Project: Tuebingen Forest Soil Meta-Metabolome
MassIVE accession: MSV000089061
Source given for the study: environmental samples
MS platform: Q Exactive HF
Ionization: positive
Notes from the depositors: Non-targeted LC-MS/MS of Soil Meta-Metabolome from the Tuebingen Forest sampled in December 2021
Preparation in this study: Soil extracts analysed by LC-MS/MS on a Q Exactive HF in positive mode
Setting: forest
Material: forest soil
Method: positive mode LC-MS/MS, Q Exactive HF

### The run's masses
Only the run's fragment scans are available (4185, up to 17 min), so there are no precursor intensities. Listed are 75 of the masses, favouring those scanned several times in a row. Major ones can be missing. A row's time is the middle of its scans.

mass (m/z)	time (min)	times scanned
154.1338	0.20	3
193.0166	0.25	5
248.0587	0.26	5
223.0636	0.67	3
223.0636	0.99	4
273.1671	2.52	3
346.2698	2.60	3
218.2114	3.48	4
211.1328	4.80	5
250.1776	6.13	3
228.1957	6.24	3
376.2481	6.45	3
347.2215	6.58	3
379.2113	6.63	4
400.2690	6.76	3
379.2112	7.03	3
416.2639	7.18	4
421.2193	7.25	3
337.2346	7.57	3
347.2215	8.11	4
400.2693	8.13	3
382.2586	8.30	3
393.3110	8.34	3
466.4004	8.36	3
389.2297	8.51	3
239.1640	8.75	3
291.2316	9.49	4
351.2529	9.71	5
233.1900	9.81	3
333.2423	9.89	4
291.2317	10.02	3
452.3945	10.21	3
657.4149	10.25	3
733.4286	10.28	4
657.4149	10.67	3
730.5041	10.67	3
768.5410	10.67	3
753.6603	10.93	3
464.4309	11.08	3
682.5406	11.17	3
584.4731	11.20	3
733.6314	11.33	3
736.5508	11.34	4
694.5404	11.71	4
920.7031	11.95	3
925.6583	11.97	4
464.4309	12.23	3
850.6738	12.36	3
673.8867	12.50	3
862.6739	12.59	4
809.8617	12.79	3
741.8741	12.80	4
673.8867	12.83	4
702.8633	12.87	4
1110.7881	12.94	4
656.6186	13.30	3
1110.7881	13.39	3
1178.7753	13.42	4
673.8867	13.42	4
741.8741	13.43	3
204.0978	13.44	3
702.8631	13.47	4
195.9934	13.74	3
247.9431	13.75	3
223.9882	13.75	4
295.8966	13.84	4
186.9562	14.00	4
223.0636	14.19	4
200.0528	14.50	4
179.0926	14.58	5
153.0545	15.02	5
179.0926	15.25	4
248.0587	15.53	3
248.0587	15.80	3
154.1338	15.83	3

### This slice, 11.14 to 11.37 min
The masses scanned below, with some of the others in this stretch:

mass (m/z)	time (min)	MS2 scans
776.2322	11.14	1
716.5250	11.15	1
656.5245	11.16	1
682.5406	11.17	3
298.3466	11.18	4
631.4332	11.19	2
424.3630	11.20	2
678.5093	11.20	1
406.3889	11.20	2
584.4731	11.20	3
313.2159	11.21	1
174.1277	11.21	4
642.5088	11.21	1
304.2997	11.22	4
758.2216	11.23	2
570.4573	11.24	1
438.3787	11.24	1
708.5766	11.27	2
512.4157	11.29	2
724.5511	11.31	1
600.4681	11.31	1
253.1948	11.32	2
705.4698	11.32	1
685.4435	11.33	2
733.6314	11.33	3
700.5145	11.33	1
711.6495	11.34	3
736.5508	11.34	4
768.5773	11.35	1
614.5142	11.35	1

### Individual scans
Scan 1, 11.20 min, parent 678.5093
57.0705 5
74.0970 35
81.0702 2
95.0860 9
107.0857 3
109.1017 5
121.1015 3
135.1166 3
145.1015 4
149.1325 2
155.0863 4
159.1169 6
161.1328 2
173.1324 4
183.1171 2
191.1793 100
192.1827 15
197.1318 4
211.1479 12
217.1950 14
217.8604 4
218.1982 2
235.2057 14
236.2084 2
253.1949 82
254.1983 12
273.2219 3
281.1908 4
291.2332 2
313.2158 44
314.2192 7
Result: Low-mass fragments fit 159.1169 C12H15+, 95.0860 C7H11+. Formula candidates: C43H68NO5+ 0.48.

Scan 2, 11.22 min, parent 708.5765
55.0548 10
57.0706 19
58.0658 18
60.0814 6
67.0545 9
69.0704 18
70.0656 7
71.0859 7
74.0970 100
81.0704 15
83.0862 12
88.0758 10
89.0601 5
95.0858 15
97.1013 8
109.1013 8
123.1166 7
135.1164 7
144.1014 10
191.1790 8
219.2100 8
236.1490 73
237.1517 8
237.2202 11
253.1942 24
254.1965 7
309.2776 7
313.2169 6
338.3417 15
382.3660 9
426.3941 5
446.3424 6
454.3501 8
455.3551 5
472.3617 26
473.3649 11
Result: Level 3: DGTS 32:2 | C42H77NO7 | [M+H]+. Sum composition; the individual chains are not resolved.

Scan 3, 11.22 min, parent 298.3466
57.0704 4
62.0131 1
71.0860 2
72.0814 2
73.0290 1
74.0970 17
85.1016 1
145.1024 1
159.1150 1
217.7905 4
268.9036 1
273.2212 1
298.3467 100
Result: Assigned ions: 85.1016 C6H13+, 74.0970 C4H12N+, 72.0814 C4H10N+, 71.0860 C5H11+, 57.0704 C4H9+. The ion is C20H44N+. Estimated probability 1.00.

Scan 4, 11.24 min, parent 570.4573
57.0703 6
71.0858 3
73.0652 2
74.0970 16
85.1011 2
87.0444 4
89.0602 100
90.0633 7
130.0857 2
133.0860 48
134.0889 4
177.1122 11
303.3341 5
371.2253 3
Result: Ion C29H64NO9+, likely [M+NH4]+ of C29H60O9; structure open. Estimated probability 0.94. Class: Organooxygen compounds.
Structure candidates for C29H60O9 [M+NH4]+, most likely first:
CCCCCCCCCCCC(C)OCCOCCOCCOCCOCCOCCOCCOCCO (26%)
CCCCCCCCCCCCCOCCOCCOCCOCCOCCOCCOCCOCCO (14%)
CCCCCCCCCCC(CC)OCCOCCOCCOCCOCCOCCOCCOCCO (in silico) (4%)
CCCCCCC(CCCCCC)OCCOCCOCCOCCOCCOCCOCCOCCO (in silico) (3%)
other (53%)

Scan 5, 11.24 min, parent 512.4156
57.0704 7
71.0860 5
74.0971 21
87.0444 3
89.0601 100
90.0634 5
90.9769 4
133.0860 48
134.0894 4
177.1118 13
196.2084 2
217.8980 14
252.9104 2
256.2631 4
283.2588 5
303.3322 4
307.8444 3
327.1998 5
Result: The ion is C26H58NO8+. Estimated probability 0.95.

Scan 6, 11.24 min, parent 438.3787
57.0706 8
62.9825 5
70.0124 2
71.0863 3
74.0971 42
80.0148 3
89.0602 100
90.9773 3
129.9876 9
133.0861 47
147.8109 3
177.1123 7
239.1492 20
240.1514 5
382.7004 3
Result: Fragment formulas: 239.1492 C10H23O6+, 57.0706 C4H9+. The ion is C23H52NO6+. Estimated probability 0.97.

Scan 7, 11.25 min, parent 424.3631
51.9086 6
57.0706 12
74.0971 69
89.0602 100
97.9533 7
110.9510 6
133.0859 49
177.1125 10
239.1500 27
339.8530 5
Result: The ion is C22H50NO6+. Estimated probability 0.98.

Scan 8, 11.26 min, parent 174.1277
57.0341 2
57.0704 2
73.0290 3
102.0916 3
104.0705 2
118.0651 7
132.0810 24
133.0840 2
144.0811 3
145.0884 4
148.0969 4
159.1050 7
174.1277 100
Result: Ion C12H16N+, likely [M+H]+ of C12H15N; structure open. Estimated probability 1.00.
Structure candidates for C12H15N [M+H]+, most likely first:
2,2,4-Trimethyl-1,2-dihydroquinoline, CC1=CC(C)(C)Nc2ccccc21 (29%)
other (71%)

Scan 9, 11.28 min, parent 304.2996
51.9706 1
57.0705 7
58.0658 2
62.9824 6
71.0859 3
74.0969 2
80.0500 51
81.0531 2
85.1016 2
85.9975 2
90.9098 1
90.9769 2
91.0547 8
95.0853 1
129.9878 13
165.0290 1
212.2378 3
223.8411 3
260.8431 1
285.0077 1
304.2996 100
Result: Assigned ions: 212.2378 C14H30N+, 91.0547 C7H7+, 80.0500 C5H6N+, 71.0859 C5H11+, 58.0658 C3H8N+, 57.0705 C4H9+. Cetylpyridinium, CCCCCCCCCCCCCCCC[n+]1ccccc1 or a close isomer (C21H38N, [M]+). Estimated probability 0.93. Class: Pyridines and derivatives.

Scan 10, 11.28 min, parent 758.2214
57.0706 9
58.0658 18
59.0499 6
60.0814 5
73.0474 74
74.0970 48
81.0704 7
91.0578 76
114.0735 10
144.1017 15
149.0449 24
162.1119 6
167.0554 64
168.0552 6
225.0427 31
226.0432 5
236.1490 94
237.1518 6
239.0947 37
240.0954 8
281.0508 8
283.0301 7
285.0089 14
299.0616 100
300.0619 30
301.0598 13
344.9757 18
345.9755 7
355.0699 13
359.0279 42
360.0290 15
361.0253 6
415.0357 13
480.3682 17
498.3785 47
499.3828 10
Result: Likely siloxane background ion. A better scan would help confirm this. Estimated probability 0.93.

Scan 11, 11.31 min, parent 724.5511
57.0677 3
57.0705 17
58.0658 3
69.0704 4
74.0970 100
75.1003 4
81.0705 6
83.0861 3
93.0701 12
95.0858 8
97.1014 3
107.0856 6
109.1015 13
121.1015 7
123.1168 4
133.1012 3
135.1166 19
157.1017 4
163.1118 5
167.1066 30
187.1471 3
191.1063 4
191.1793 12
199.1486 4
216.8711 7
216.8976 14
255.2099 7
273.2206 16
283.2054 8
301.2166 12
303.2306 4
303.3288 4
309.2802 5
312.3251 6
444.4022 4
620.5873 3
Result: Low-mass fragments fit 135.1166 C10H15+, 109.1015 C8H13+, 107.0856 C8H11+, 95.0858 C7H11+, 93.0701 C7H9+.

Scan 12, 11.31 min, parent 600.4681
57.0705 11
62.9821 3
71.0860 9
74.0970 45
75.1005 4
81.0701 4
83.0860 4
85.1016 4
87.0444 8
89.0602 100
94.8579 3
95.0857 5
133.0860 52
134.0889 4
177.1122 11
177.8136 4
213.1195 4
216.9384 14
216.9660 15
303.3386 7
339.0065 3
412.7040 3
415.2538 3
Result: The ion is C30H66NO10+. Estimated probability 0.99.

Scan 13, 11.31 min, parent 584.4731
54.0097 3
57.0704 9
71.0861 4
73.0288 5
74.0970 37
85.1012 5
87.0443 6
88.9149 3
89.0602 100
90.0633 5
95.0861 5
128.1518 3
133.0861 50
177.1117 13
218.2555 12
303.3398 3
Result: Peaks explained: 177.1117 C8H17O4+, 89.0602 C4H9O2+. The ion is C30H66NO9+. Estimated probability 0.97. Class: Organooxygen compounds.

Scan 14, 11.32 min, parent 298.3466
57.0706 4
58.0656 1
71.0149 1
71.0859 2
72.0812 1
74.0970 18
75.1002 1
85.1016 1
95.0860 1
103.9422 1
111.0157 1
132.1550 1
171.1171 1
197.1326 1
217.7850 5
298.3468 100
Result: The ion is C20H44N+. Estimated probability 1.00.

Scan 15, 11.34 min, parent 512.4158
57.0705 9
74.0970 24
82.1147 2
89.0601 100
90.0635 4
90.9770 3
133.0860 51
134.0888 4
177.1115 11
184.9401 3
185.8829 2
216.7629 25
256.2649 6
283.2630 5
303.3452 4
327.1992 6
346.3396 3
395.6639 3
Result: The ion is C26H58NO8+. Estimated probability 0.95. Class: Organooxygen compounds.

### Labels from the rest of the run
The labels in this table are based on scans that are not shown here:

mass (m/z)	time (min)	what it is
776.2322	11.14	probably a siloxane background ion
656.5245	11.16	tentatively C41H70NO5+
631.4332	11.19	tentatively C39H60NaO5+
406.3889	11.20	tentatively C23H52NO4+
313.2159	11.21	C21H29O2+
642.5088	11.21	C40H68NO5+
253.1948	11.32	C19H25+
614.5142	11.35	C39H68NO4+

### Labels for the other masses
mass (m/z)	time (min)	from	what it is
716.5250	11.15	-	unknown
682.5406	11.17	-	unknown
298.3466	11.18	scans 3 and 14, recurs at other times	C20H44N+ (perhaps background, or a peak's tail)
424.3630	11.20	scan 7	C22H50NO6+
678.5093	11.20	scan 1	unknown
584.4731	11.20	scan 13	C30H66NO9+
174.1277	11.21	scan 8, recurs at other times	probably C12H15N [M+H]+ (perhaps background, or a peak's tail)
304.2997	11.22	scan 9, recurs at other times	Cetylpyridinium or an isomer, C21H38N [M]+, usually a lab contaminant (perhaps background, or a peak's tail)
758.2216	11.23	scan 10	probably a siloxane background ion
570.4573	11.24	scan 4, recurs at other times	probably C29H60O9 [M+NH4]+ (perhaps background, or a peak's tail)
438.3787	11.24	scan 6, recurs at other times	C23H52NO6+ (perhaps background, or a peak's tail)
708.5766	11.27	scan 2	DGTS 32:2, C42H77NO7 [M+H]+
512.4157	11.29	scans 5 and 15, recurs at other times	C26H58NO8+ (perhaps background, or a peak's tail)
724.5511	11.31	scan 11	unknown
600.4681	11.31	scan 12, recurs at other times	C30H66NO10+ (perhaps background, or a peak's tail)
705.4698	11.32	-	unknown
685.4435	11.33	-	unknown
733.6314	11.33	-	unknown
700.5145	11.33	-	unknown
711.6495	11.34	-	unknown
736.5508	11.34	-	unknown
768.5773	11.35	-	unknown